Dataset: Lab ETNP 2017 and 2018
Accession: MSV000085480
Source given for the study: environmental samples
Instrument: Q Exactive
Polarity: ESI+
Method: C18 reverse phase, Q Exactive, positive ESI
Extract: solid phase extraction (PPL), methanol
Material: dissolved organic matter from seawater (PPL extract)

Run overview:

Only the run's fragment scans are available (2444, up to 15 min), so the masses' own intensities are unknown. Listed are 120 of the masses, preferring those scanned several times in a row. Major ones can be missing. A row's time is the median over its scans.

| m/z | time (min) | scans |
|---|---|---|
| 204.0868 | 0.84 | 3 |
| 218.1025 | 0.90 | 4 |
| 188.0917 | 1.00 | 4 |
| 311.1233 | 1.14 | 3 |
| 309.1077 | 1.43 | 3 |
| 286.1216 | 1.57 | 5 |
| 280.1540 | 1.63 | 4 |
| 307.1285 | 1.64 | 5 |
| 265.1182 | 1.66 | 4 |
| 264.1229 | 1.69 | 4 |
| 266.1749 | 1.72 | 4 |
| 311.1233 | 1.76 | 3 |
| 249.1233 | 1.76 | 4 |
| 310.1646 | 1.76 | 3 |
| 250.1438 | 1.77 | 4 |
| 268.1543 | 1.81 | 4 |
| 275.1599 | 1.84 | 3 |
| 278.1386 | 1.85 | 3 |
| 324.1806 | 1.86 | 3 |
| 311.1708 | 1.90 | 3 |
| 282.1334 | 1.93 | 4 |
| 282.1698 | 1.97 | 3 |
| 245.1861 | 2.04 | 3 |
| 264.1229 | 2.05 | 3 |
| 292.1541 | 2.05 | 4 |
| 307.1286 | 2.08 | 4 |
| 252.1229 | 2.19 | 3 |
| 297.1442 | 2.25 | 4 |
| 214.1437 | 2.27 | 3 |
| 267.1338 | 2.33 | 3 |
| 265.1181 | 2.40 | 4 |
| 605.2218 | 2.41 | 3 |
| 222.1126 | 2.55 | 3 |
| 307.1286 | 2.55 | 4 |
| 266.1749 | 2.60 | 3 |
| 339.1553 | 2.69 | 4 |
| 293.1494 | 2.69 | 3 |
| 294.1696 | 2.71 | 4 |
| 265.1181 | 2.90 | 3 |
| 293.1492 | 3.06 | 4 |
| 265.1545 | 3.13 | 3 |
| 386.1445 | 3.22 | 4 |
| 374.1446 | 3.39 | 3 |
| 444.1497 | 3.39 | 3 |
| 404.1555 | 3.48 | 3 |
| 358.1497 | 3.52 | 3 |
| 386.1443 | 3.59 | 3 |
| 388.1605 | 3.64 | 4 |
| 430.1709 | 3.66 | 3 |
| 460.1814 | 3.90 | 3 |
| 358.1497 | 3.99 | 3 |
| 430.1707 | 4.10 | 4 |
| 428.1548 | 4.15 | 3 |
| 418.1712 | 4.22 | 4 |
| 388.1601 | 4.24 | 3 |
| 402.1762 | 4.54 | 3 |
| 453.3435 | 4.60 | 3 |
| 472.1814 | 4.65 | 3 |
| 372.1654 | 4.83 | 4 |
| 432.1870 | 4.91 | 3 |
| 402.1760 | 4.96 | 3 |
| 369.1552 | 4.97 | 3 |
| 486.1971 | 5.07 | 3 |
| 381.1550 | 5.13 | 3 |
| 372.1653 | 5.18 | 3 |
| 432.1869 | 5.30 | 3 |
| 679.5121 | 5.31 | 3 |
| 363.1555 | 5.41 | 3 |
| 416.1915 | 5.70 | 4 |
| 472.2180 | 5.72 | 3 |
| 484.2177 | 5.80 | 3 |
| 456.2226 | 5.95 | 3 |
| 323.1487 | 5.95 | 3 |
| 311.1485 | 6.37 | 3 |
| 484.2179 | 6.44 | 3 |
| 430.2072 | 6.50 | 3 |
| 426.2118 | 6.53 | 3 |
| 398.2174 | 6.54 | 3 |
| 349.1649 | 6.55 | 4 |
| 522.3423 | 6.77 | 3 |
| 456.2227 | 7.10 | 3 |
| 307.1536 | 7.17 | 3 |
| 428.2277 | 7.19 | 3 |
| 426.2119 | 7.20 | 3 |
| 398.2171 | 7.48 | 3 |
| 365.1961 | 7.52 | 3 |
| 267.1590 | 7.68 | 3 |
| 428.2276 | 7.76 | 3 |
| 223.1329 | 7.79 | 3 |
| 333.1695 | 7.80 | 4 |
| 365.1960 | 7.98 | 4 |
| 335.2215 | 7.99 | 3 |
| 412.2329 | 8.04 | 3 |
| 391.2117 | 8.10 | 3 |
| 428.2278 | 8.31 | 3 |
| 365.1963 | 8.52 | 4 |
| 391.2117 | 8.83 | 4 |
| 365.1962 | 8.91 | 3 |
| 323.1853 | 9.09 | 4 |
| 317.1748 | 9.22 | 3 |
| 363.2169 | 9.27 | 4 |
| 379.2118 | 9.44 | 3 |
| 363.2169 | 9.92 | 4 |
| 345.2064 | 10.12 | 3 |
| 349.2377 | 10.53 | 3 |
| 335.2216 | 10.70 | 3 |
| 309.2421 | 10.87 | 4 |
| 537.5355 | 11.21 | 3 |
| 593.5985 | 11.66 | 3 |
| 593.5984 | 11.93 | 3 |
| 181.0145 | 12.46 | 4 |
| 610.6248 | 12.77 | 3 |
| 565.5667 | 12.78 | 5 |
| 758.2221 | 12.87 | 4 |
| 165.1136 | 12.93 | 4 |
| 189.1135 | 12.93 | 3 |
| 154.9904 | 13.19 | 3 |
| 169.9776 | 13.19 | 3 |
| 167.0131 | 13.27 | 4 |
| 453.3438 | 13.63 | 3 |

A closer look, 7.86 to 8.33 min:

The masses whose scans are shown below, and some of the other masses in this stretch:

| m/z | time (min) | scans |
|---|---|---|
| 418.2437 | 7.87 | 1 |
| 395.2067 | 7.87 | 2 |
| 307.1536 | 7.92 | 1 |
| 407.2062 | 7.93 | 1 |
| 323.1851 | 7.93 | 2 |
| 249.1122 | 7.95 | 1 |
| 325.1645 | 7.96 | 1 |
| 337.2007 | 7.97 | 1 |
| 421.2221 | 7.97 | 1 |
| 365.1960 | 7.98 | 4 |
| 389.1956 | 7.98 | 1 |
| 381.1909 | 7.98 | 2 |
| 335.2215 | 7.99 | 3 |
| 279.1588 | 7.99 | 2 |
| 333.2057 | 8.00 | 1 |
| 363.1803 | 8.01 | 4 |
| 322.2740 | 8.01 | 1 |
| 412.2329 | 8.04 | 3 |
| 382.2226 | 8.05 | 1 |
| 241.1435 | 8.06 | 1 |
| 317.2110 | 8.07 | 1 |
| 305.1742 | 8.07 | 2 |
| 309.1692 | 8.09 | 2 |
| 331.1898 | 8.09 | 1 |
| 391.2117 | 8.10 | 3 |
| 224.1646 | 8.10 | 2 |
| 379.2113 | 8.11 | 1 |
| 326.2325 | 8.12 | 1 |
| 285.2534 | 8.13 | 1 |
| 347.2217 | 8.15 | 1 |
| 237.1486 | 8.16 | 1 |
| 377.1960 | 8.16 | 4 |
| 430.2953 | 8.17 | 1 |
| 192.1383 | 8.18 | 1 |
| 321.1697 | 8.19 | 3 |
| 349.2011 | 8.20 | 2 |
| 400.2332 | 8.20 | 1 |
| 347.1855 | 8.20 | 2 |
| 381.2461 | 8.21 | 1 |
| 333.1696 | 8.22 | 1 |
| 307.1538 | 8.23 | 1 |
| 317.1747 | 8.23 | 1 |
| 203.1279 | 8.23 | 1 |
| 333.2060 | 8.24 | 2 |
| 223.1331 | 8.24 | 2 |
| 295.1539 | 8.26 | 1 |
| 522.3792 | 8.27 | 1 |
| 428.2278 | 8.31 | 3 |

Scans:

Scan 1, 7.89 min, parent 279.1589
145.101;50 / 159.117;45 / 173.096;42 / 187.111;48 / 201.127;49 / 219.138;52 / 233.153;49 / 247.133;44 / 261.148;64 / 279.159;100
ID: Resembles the [M+H]+ spectrum of parthenolide (C=C1C(=O)OC2C1CCC(C)=CCCC1(C)OC21, m/z 249.1485); the precursor differs by +CH2O. Formula C16H22O4, [M+H]+. The scaffold is a hypothesis.
Assigned peaks:
  159.117 C12H15+ (loss of C4H8O4)
  173.096 C12H13O+ (loss of C4H10O3)
  187.111 C13H15O+ (loss of C3H8O3)
  201.127 C14H17O+ (loss of C2H6O3)
  219.138 C14H19O2+ (loss of C2H4O2)
  233.153 C15H21O2+ (loss of CH2O2)
  261.148 C16H21O3+ (loss of H2O)
  279.159 C16H23O4+ (precursor)

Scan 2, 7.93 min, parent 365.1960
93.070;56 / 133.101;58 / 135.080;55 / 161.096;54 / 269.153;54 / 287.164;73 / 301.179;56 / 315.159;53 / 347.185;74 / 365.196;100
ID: Ion formula C20H29O6+; adduct and structure open. Confidence 1.00.
Assigned peaks:
  93.070 C7H9+
  161.096 C11H13O+
  269.153 C18H21O2+
  287.164 C18H23O3+ (loss of C2H6O3)
  301.179 C19H25O3+ (loss of CH2O2 + H2O)
  315.159 C19H23O4+
  347.185 C20H27O5+ (loss of H2O)
  365.196 C20H29O6+ (precursor)

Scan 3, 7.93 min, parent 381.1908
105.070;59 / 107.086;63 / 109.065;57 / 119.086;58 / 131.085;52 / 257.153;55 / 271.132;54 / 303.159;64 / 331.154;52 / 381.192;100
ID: C20H29O7+; most likely C20H28O7 as [M+H]+. No structure assigned. Confidence 0.93.
Assigned peaks:
  105.070 C8H9+
  107.086 C8H11+
  109.065 C7H9O+
  119.086 C9H11+
  131.085 C10H11+
  257.153 C17H21O2+ (loss of C3H8O5)
  271.132 C17H19O3+
  303.159 C18H23O4+ (loss of C2H6O3)
  331.154 C19H23O5+
  381.192 C20H29O7+ (precursor)

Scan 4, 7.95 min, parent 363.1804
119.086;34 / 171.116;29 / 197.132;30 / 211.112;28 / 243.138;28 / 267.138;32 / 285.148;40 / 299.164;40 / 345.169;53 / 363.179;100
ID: Ion formula C20H27O6+; adduct and structure open. Confidence 1.00.
Assigned peaks:
  119.086 C9H11+
  171.116 C13H15+ (loss of C7H12O6)
  197.132 C15H17+ (loss of C5H10O6)
  211.112 C15H15O+ (loss of C5H12O5)
  243.138 C16H19O2+ (loss of C4H8O4)
  267.138 C18H19O2+
  285.148 C18H21O3+ (loss of C2H6O3)
  299.164 C19H23O3+ (loss of CH2O2 + H2O)
  345.169 C20H25O5+ (loss of H2O)
  363.179 C20H27O6+ (precursor)

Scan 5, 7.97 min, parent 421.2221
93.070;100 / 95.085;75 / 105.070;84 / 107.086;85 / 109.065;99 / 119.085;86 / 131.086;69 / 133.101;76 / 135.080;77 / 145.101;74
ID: Ion formula C23H33O7+; adduct and structure open. Confidence 1.00.
Assigned peaks:
  93.070 C7H9+
  95.085 C7H11+
  105.070 C8H9+
  107.086 C8H11+
  109.065 C7H9O+
  119.085 C9H11+
  131.086 C10H11+

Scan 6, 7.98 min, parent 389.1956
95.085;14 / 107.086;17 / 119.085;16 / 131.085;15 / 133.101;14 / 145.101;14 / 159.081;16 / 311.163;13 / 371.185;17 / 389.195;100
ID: Ion formula C22H29O6+; adduct and structure open. Confidence 1.00.
Assigned peaks:
  95.085 C7H11+
  107.086 C8H11+
  119.085 C9H11+
  131.085 C10H11+
  159.081 C11H11O+
  311.163 C20H23O3+ (loss of C2H6O3)
  371.185 C22H27O5+ (loss of H2O)
  389.195 C22H29O6+ (precursor)

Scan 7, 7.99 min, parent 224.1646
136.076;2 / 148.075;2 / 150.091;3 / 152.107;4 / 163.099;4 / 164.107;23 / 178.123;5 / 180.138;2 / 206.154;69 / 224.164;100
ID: C13H22NO2+; most likely C13H21NO2 as [M+H]+. No structure assigned. Confidence 0.86.
Assigned peaks:
  150.091 C9H12NO+ (loss of C4H10O)
  152.107 C9H14NO+ (loss of C4H8O)
  164.107 C10H14NO+ (loss of C3H8O)
  178.123 C11H16NO+ (loss of C2H6O)
  206.154 C13H20NO+ (loss of H2O)
  224.164 C13H22NO2+ (precursor)

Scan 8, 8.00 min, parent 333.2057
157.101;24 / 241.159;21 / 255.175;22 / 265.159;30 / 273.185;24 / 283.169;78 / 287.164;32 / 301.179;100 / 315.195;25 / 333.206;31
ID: Ion formula C20H29O4+; adduct and structure open. Confidence 1.00.
Assigned peaks:
  241.159 C17H21O+ (loss of C3H8O3)
  255.175 C18H23O+ (loss of C2H6O3)
  265.159 C19H21O+
  273.185 C18H25O2+ (loss of C2H4O2)
  283.169 C19H23O2+
  287.164 C18H23O3+ (loss of C2H6O)
  301.179 C19H25O3+ (loss of CH4O)
  315.195 C20H27O3+ (loss of H2O)
  333.206 C20H29O4+ (precursor)

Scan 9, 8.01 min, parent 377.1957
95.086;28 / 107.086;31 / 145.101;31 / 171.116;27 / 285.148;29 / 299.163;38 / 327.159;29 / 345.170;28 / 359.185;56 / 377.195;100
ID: Ion formula C21H29O6+; adduct and structure open. Confidence 1.00. Class: Prenol lipids.
Assigned peaks:
  95.086 C7H11+
  107.086 C8H11+
  171.116 C13H15+
  285.148 C18H21O3+ (loss of C3H8O3)
  299.163 C19H23O3+ (loss of C2H6O3)
  327.159 C20H23O4+
  345.170 C20H25O5+ (loss of CH4O)
  359.185 C21H27O5+ (loss of H2O)
  377.195 C21H29O6+ (precursor)

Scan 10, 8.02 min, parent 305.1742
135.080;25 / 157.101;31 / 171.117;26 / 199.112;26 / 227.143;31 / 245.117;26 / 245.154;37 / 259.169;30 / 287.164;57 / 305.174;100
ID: Ion formula C18H25O4+; adduct and structure open. Confidence 1.00.
Assigned peaks:
  171.117 C13H15+ (loss of C5H10O4)
  199.112 C14H15O+ (loss of C4H10O3)
  227.143 C16H19O+ (loss of C2H6O3)
  245.117 C15H17O3+ (loss of C3H8O)
  245.154 C16H21O2+ (loss of C2H4O2)
  259.169 C17H23O2+ (loss of CH2O2)
  287.164 C18H23O3+ (loss of H2O)
  305.174 C18H25O4+ (precursor)

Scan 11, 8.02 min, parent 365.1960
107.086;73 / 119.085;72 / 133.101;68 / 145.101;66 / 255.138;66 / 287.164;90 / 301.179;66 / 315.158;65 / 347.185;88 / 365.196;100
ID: Ion formula C20H29O6+; adduct and structure open. Confidence 1.00.
Assigned peaks:
  107.086 C8H11+
  119.085 C9H11+
  255.138 C17H19O2+
  287.164 C18H23O3+ (loss of C2H6O3)
  301.179 C19H25O3+ (loss of CH2O2 + H2O)
  315.158 C19H23O4+
  347.185 C20H27O5+ (loss of H2O)
  365.196 C20H29O6+ (precursor)

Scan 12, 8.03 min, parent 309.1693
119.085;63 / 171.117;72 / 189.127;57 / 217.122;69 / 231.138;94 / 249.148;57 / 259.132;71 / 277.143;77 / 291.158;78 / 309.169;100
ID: Ion formula C17H25O5+; adduct and structure open. Confidence 1.00.
Assigned peaks:
  119.085 C9H11+ (loss of C8H14O5)
  171.117 C13H15+ (loss of C4H10O5)
  189.127 C13H17O+ (loss of C4H8O4)
  217.122 C14H17O2+ (loss of C3H8O3)
  231.138 C15H19O2+ (loss of C2H6O3)
  249.148 C15H21O3+ (loss of C2H4O2)
  259.132 C16H19O3+
  277.143 C16H21O4+ (loss of CH4O)
  291.158 C17H23O4+ (loss of H2O)
  309.169 C17H25O5+ (precursor)

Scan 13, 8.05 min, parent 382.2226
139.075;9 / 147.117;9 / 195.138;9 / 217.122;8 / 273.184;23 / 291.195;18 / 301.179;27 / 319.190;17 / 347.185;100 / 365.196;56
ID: C20H32NO6+; most likely C20H28O6 as [M+NH4]+. No structure assigned. Confidence 1.00.
Assigned peaks:
  139.075 C8H11O2+
  147.117 C11H15+
  195.138 C12H19O2+ (loss of C8H13NO4)
  217.122 C14H17O2+ (loss of C6H15NO4)
  273.184 C18H25O2+ (loss of C2H7NO4)
  291.195 C18H27O3+ (loss of C2H5NO3)
  301.179 C19H25O3+
  319.190 C19H27O4+ (loss of CH5NO2)
  347.185 C20H27O5+ (loss of H2O + NH3)
  365.196 C20H29O6+ (loss of NH3)

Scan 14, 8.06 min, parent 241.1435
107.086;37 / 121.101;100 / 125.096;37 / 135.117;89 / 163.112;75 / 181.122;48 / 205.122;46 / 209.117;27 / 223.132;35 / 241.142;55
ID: C13H21O4+; most likely C13H20O4 as [M+H]+. No structure assigned. Confidence 0.96.
Assigned peaks:
  107.086 C8H11+ (loss of C5H10O4)
  121.101 C9H13+ (loss of C4H8O4)
  125.096 C8H13O+ (loss of C5H8O3)
  135.117 C10H15+ (loss of C3H6O4)
  163.112 C11H15O+ (loss of C2H6O3)
  181.122 C11H17O2+ (loss of C2H4O2)
  205.122 C13H17O2+ (loss of 2 H2O)
  209.117 C12H17O3+ (loss of CH4O)
  223.132 C13H19O3+ (loss of H2O)
  241.142 C13H21O4+ (precursor)

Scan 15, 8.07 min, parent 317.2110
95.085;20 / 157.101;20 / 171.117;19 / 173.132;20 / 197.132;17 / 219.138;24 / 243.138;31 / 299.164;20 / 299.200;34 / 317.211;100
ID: Ion formula C20H29O3+; adduct and structure open. Confidence 1.00.
Assigned peaks:
  95.085 C7H11+
  171.117 C13H15+ (loss of C7H14O3)
  173.132 C13H17+ (loss of C7H12O3)
  197.132 C15H17+ (loss of C5H12O3)
  219.138 C14H19O2+ (loss of C6H10O)
  243.138 C16H19O2+ (loss of C4H10O)
  299.200 C20H27O2+ (loss of H2O)
  317.211 C20H29O3+ (precursor)

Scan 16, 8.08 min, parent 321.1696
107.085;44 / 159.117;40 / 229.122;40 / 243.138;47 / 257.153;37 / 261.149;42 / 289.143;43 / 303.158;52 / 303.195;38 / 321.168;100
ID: C18H25O5+; most likely C18H24O5 as [M+H]+. No structure assigned. Confidence 0.87.
Assigned peaks:
  107.085 C8H11+
  159.117 C12H15+ (loss of C6H10O5)
  229.122 C15H17O2+ (loss of C3H8O3)
  243.138 C16H19O2+ (loss of C2H6O3)
  257.153 C17H21O2+ (loss of CH2O2 + H2O)
  261.149 C16H21O3+ (loss of C2H4O2)
  289.143 C17H21O4+ (loss of CH4O)
  303.158 C18H23O4+ (loss of H2O)
  321.168 C18H25O5+ (precursor)

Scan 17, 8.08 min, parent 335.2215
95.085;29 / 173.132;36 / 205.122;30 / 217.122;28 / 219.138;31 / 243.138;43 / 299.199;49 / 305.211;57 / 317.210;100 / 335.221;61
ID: C20H31O4+; most likely C20H30O4 as [M+H]+. No structure assigned. Confidence 0.83.
Assigned peaks:
  95.085 C7H11+
  173.132 C13H17+ (loss of C7H14O4)
  205.122 C13H17O2+ (loss of C7H14O2)
  217.122 C14H17O2+ (loss of C6H14O2)
  219.138 C14H19O2+ (loss of C6H12O2)
  299.199 C20H27O2+ (loss of 2 H2O)
  305.211 C19H29O3+ (loss of CH2O)
  317.210 C20H29O3+ (loss of H2O)
  335.221 C20H31O4+ (precursor)

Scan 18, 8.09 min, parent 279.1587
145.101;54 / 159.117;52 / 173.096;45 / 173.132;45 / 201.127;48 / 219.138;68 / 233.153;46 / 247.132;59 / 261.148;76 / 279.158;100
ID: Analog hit: Damsin | C=C1C(=O)OC2C1CCC(C)C1CCC(=O)C12C | [M+H]+ | delta +30.0106 | +CH2O. That gives C16H22O4 ([M+H]+). The formula is firmer than the structure.
Assigned peaks:
  159.117 C12H15+ (loss of C4H8O4)
  173.096 C12H13O+ (loss of C4H10O3)
  201.127 C14H17O+ (loss of C2H6O3)
  219.138 C14H19O2+ (loss of C2H4O2)
  233.153 C15H21O2+ (loss of CH2O2)
  261.148 C16H21O3+ (loss of H2O)
  279.158 C16H23O4+ (precursor)

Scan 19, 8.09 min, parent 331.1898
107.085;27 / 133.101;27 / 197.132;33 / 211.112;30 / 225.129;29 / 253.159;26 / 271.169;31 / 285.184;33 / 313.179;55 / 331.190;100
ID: Ion formula C20H27O4+; adduct and structure open. Confidence 0.99.
Assigned peaks:
  107.085 C8H11+
  197.132 C15H17+ (loss of C5H10O4)
  211.112 C15H15O+ (loss of C5H12O3)
  253.159 C18H21O+ (loss of C2H6O3)
  271.169 C18H23O2+ (loss of C2H4O2)
  285.184 C19H25O2+ (loss of CH2O2)
  313.179 C20H25O3+ (loss of H2O)
  331.190 C20H27O4+ (precursor)

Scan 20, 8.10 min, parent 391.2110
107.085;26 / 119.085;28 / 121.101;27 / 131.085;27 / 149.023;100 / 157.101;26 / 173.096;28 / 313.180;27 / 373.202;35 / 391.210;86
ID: Ion formula C22H31O6+; adduct and structure open. Confidence 1.00.
Assigned peaks:
  107.085 C8H11+
  119.085 C9H11+
  121.101 C9H13+
  131.085 C10H11+
  149.023 C8H5O3+
  173.096 C12H13O+
  313.180 C20H25O3+ (loss of C2H6O3)
  373.202 C22H29O5+ (loss of H2O)
  391.210 C22H31O6+ (precursor)

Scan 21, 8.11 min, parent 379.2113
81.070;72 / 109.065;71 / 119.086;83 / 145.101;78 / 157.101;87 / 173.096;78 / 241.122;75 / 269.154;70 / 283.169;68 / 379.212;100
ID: Ion formula C21H31O6+; adduct and structure open. Confidence 0.98.
Assigned peaks:
  81.070 C6H9+
  109.065 C7H9O+
  119.086 C9H11+
  173.096 C12H13O+
  269.154 C18H21O2+
  283.169 C19H23O2+
  379.212 C21H31O6+ (precursor)

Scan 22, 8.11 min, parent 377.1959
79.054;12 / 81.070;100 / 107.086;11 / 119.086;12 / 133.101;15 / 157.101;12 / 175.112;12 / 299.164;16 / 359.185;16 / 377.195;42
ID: Ion formula C21H29O6+; adduct and structure open. Confidence 1.00.
Assigned peaks:
  79.054 C6H7+
  81.070 C6H9+
  107.086 C8H11+
  119.086 C9H11+
  175.112 C12H15O+
  299.164 C19H23O3+ (loss of C2H6O3)
  359.185 C21H27O5+ (loss of H2O)
  377.195 C21H29O6+ (precursor)

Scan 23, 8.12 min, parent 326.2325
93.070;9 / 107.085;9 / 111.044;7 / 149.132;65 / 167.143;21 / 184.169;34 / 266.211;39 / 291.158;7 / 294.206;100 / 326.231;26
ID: Ion formula C18H32NO4+; adduct and structure open. Confidence 1.00.
Assigned peaks:
  93.070 C7H9+
  107.085 C8H11+
  111.044 C6H7O2+
  149.132 C11H17+ (loss of C7H15NO4)
  167.143 C11H19O+ (loss of C7H13NO3)
  184.169 C11H22NO+ (loss of C7H10O3)
  266.211 C16H28NO2+ (loss of C2H4O2)
  294.206 C17H28NO3+ (loss of CH4O)
  326.231 C18H32NO4+ (precursor)

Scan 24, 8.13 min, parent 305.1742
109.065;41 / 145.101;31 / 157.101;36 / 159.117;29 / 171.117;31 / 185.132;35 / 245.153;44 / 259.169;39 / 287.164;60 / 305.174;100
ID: Ion formula C18H25O4+; adduct and structure open. Confidence 1.00.
Assigned peaks:
  109.065 C7H9O+ (loss of C11H16O3)
  159.117 C12H15+ (loss of C6H10O4)
  171.117 C13H15+ (loss of C5H10O4)
  185.132 C14H17+ (loss of C4H8O4)
  245.153 C16H21O2+ (loss of C2H4O2)
  259.169 C17H23O2+ (loss of CH2O2)
  287.164 C18H23O3+ (loss of H2O)
  305.174 C18H25O4+ (precursor)

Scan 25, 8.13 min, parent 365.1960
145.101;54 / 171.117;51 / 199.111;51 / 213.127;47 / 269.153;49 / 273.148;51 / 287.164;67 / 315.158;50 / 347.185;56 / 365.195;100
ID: Comes out with scan 13, and together they fit one molecule, C20H28O6, as [M+NH4]+ there and [M+H]+ here. That would make the ion C20H29O6+.
Assigned peaks:
  171.117 C13H15+ (loss of C7H14O6)
  199.111 C14H15O+ (loss of C6H14O5)
  213.127 C15H17O+ (loss of C5H12O5)
  269.153 C18H21O2+
  273.148 C17H21O3+ (loss of C3H8O3)
  287.164 C18H23O3+ (loss of C2H6O3)
  315.158 C19H23O4+
  347.185 C20H27O5+ (loss of H2O)
  365.195 C20H29O6+ (precursor)

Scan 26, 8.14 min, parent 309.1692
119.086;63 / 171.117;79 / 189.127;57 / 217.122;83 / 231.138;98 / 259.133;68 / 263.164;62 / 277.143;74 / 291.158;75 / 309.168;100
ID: Ion formula C17H25O5+; adduct and structure open. Confidence 1.00.
Assigned peaks:
  119.086 C9H11+ (loss of C8H14O5)
  171.117 C13H15+ (loss of C4H10O5)
  189.127 C13H17O+ (loss of C4H8O4)
  217.122 C14H17O2+ (loss of C3H8O3)
  231.138 C15H19O2+ (loss of C2H6O3)
  259.133 C16H19O3+
  263.164 C16H23O3+ (loss of CH2O2)
  277.143 C16H21O4+ (loss of CH4O)
  291.158 C17H23O4+ (loss of H2O)
  309.168 C17H25O5+ (precursor)

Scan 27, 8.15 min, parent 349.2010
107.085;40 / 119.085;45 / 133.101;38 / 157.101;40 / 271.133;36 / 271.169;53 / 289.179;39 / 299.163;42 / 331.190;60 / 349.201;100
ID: Ion formula C20H29O5+; adduct and structure open. Confidence 1.00.
Assigned peaks:
  107.085 C8H11+
  119.085 C9H11+
  271.133 C17H19O3+
  271.169 C18H23O2+ (loss of C2H6O3)
  289.179 C18H25O3+ (loss of C2H4O2)
  299.163 C19H23O3+
  331.190 C20H27O4+ (loss of H2O)
  349.201 C20H29O5+ (precursor)

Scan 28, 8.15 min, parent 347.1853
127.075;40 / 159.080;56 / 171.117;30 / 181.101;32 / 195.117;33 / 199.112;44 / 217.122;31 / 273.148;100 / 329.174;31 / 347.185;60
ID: Ion formula C20H27O5+; adduct and structure open. Confidence 1.00.
Assigned peaks:
  127.075 C7H11O2+
  159.080 C11H11O+ (loss of C9H16O4)
  171.117 C13H15+ (loss of C7H12O5)
  181.101 C14H13+ (loss of C6H14O5)
  195.117 C15H15+ (loss of C5H12O5)
  199.112 C14H15O+ (loss of C6H12O4)
  217.122 C14H17O2+ (loss of C6H10O3)
  273.148 C17H21O3+ (loss of C3H6O2)
  329.174 C20H25O4+ (loss of H2O)
  347.185 C20H27O5+ (precursor)

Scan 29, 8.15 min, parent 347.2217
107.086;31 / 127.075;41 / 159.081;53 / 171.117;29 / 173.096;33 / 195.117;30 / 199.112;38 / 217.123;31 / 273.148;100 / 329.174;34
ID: C21H31O4+; most likely C21H30O4 as [M+H]+. No structure assigned. Confidence 0.83.
Assigned peaks:
  107.086 C8H11+
  127.075 C7H11O2+
  159.081 C11H11O+ (loss of C10H20O3)
  171.117 C13H15+ (loss of C8H16O4)
  173.096 C12H13O+ (loss of C9H18O3)
  199.112 C14H15O+ (loss of C7H16O3)
  217.123 C14H17O2+ (loss of C7H14O2)
  273.148 C17H21O3+ (loss of C4H10O)

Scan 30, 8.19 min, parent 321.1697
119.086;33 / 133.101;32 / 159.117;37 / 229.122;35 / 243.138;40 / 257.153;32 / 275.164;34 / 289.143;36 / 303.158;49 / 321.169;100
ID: C18H25O5+; most likely C18H24O5 as [M+H]+. No structure assigned. Confidence 0.87.
Assigned peaks:
  119.086 C9H11+
  159.117 C12H15+ (loss of C6H10O5)
  229.122 C15H17O2+ (loss of C3H8O3)
  243.138 C16H19O2+ (loss of C2H6O3)
  257.153 C17H21O2+ (loss of CH2O2 + H2O)
  275.164 C17H23O3+ (loss of CH2O2)
  289.143 C17H21O4+ (loss of CH4O)
  303.158 C18H23O4+ (loss of H2O)
  321.169 C18H25O5+ (precursor)

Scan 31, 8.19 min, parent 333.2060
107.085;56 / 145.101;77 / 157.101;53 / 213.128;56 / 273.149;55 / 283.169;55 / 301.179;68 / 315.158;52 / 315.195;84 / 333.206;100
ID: Ion formula C20H29O4+; adduct and structure open. Confidence 1.00.
Assigned peaks:
  107.085 C8H11+
  213.128 C15H17O+ (loss of C5H12O3)
  273.149 C17H21O3+ (loss of C3H8O)
  283.169 C19H23O2+
  301.179 C19H25O3+ (loss of CH4O)
  315.195 C20H27O3+ (loss of H2O)
  333.206 C20H29O4+ (precursor)

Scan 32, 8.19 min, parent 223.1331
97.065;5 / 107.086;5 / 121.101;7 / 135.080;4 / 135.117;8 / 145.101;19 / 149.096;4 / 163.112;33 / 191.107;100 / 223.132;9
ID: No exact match. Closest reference: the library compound, CCC1CC2C(=O)CCC2C(C(=O)N=C(C(=O)O)C(C)CC)C1 ([M+H]+ 322.2013), shifted by -99.0684 (-C5H9NO). Likely C13H18O3, observed as [M+H]+. The scaffold is a hypothesis.
Assigned peaks:
  107.086 C8H11+ (loss of C5H8O3)
  121.101 C9H13+ (loss of C4H6O3)
  135.117 C10H15+ (loss of C3H4O3)
  163.112 C11H15O+ (loss of C2H4O2)
  191.107 C12H15O2+ (loss of CH4O)
  223.132 C13H19O3+ (precursor)

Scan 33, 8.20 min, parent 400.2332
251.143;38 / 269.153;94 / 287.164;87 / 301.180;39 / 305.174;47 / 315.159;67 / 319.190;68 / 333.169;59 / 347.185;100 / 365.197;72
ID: C20H34NO7+; most likely C20H30O7 as [M+NH4]+. No structure assigned. Confidence 0.97.
Assigned peaks:
  251.143 C18H19O+
  269.153 C18H21O2+
  287.164 C18H23O3+
  301.180 C19H25O3+
  305.174 C18H25O4+
  315.159 C19H23O4+
  319.190 C19H27O4+
  333.169 C19H25O5+
  347.185 C20H27O5+ (loss of 2 H2O + NH3)
  365.197 C20H29O6+ (loss of H2O + NH3)

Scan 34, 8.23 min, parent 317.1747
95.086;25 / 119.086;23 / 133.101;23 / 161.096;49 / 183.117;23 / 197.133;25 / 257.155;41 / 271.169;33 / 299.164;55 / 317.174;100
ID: Ion formula C19H25O4+; adduct and structure open. Confidence 1.00.
Assigned peaks:
  95.086 C7H11+
  119.086 C9H11+ (loss of C10H14O4)
  161.096 C11H13O+ (loss of C8H12O3)
  183.117 C14H15+ (loss of C5H10O4)
  197.133 C15H17+ (loss of C4H8O4)
  271.169 C18H23O2+ (loss of CH2O2)
  299.164 C19H23O3+ (loss of H2O)
  317.174 C19H25O4+ (precursor)

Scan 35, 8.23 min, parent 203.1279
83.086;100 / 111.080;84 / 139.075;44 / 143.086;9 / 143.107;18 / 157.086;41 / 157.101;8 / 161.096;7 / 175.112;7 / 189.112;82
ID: C10H19O4+; most likely C10H18O4 as [M+H]+. No structure assigned. Confidence 0.97. Class: Fatty Acyls.
Assigned peaks:
  83.086 C6H11+ (loss of C4H8O4)
  111.080 C7H11O+ (loss of C3H8O3)
  139.075 C8H11O2+
  143.107 C8H15O2+ (loss of C2H4O2)
  189.112 C9H17O4+ (loss of CH2)
Possible structures for C10H18O4 [M+H]+ (probability):
  8-ethoxy-8-oxooctanoic acid, CCOC(=O)CCCCCCC(=O)O (18%)
  Dimethyl suberate, COC(=O)CCCCCCC(=O)OC (13%)
  Sebacic acid, O=C(O)CCCCCCCCC(=O)O (9%)
  COC(=O)CCCCCCCC(=O)O (8%)
  none of these (52%)

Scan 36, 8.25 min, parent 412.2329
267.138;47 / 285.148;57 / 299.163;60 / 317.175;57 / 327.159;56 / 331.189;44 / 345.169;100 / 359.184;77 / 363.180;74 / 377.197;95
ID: C21H34NO7+; most likely C21H30O7 as [M+NH4]+. No structure assigned. Confidence 0.95.
Assigned peaks:
  267.138 C18H19O2+
  285.148 C18H21O3+
  299.163 C19H23O3+
  317.175 C19H25O4+
  327.159 C20H23O4+
  331.189 C20H27O4+
  345.169 C20H25O5+
  359.184 C21H27O5+ (loss of 2 H2O + NH3)
  363.180 C20H27O6+
  377.197 C21H29O6+ (loss of H2O + NH3)

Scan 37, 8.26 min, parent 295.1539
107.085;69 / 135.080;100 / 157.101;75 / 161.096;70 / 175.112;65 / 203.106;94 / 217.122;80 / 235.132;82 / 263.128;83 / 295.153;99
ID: Ion formula C16H23O5+; adduct and structure open. Confidence 1.00.
Assigned peaks:
  107.085 C8H11+ (loss of C8H12O5)
  161.096 C11H13O+ (loss of C5H10O4)
  175.112 C12H15O+ (loss of C4H8O4)
  203.106 C13H15O2+ (loss of C3H8O3)
  217.122 C14H17O2+ (loss of C2H6O3)
  235.132 C14H19O3+ (loss of C2H4O2)
  263.128 C15H19O4+ (loss of CH4O)
  295.153 C16H23O5+ (precursor)

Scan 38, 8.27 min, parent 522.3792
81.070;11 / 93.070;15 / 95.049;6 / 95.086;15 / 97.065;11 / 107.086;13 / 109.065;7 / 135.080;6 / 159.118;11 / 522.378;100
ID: Ion formula probably C30H52NO6+. Confidence 0.85.
Assigned peaks:
  81.070 C6H9+
  93.070 C7H9+
  95.049 C6H7O+
  95.086 C7H11+
  97.065 C6H9O+
  107.086 C8H11+
  109.065 C7H9O+
  159.118 C12H15+
  522.378 C30H52NO6+ (precursor)

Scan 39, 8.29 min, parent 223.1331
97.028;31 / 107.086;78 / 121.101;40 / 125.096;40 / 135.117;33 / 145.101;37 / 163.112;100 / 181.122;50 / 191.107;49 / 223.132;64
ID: Ion formula C13H19O3+; adduct and structure open. Confidence 1.00.
Assigned peaks:
  97.028 C5H5O2+ (loss of C8H14O)
  107.086 C8H11+ (loss of C5H8O3)
  121.101 C9H13+ (loss of C4H6O3)
  125.096 C8H13O+ (loss of C5H6O2)
  135.117 C10H15+ (loss of C3H4O3)
  163.112 C11H15O+ (loss of C2H4O2)
  181.122 C11H17O2+ (loss of C2H2O)
  191.107 C12H15O2+ (loss of CH4O)
  223.132 C13H19O3+ (precursor)

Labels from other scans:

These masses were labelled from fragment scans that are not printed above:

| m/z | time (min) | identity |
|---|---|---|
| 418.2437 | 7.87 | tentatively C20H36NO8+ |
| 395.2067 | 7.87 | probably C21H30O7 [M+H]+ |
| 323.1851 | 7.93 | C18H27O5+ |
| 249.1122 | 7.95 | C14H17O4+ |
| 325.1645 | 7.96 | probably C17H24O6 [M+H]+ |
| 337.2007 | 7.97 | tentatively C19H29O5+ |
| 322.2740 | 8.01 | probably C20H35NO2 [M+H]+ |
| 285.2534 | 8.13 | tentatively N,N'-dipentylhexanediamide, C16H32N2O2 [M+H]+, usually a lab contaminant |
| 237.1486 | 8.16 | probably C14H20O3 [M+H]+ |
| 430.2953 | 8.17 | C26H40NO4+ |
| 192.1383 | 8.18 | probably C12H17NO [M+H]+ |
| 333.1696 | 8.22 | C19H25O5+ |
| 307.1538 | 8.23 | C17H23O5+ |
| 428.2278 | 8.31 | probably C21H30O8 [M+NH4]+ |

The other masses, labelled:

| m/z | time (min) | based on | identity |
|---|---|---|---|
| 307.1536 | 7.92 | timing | probably [M+H-H2O]+ of the molecule that gives 325.1645 (C17H24O6) |
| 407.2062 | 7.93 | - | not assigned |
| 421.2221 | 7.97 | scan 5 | C23H33O7+ |
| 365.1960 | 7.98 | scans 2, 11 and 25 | probably C20H28O6 [M+H]+ |
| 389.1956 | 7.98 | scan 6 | C22H29O6+ |
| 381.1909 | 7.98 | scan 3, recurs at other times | probably C20H28O7 [M+H]+ (perhaps background, or a peak's tail) |
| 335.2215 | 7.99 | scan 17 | probably C20H30O4 [M+H]+ |
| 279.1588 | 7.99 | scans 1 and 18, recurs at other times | probably C16H22O4 [M+H]+ (perhaps background, or a peak's tail) |
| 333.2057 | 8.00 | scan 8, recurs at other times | C20H29O4+ (perhaps background, or a peak's tail) |
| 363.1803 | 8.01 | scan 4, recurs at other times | C20H27O6+ (perhaps background, or a peak's tail) |
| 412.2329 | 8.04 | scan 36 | probably C21H30O7 [M+NH4]+ |
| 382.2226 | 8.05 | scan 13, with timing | probably [M+NH4]+ of the molecule that gives 365.1960 (C20H28O6) |
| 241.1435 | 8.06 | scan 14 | probably C13H20O4 [M+H]+ |
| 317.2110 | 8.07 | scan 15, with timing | probably [M+H-H2O]+ of the molecule that gives 335.2215 (C20H30O4) |
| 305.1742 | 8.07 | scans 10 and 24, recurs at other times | C18H25O4+ (perhaps background, or a peak's tail) |
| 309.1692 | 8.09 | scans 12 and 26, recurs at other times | C17H25O5+ (perhaps background, or a peak's tail) |
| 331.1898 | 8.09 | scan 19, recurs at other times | C20H27O4+ (perhaps background, or a peak's tail) |
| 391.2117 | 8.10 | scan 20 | C22H31O6+ |
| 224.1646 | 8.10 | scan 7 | probably C13H21NO2 [M+H]+ |
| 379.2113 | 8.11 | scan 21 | C21H31O6+ |
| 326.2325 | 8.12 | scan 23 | C18H32NO4+ |
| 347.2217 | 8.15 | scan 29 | probably C21H30O4 [M+H]+ |
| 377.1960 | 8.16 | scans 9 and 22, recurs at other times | C21H29O6+ (perhaps background, or a peak's tail) |
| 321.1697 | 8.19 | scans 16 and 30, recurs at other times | probably C18H24O5 [M+H]+ (perhaps background, or a peak's tail) |
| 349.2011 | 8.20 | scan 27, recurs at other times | C20H29O5+ (perhaps background, or a peak's tail) |
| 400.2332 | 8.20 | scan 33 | probably C20H30O7 [M+NH4]+ |
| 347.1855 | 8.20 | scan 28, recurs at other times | C20H27O5+ (perhaps background, or a peak's tail) |
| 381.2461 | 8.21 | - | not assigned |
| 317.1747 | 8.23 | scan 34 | C19H25O4+ |
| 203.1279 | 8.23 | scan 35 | probably C10H18O4 [M+H]+ |
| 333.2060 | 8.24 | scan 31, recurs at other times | C20H29O4+ (perhaps background, or a peak's tail) |
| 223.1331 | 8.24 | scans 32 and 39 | probably C13H18O3 [M+H]+ |
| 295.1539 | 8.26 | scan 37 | C16H23O5+ |
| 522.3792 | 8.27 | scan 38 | tentatively C30H52NO6+ |

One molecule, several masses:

- At 7.96 min, 2 masses probably come from one molecule, C17H24O6: 325.1645 [M+H]+ and 307.1536 [M+H-H2O]+.
- At 7.98 min, 2 masses probably come from one molecule, C20H28O6: 365.1960 [M+H]+ and 382.2226 [M+NH4]+.
- At 7.99 min, 2 masses probably come from one molecule, C20H30O4: 335.2215 [M+H]+ and 317.2110 [M+H-H2O]+.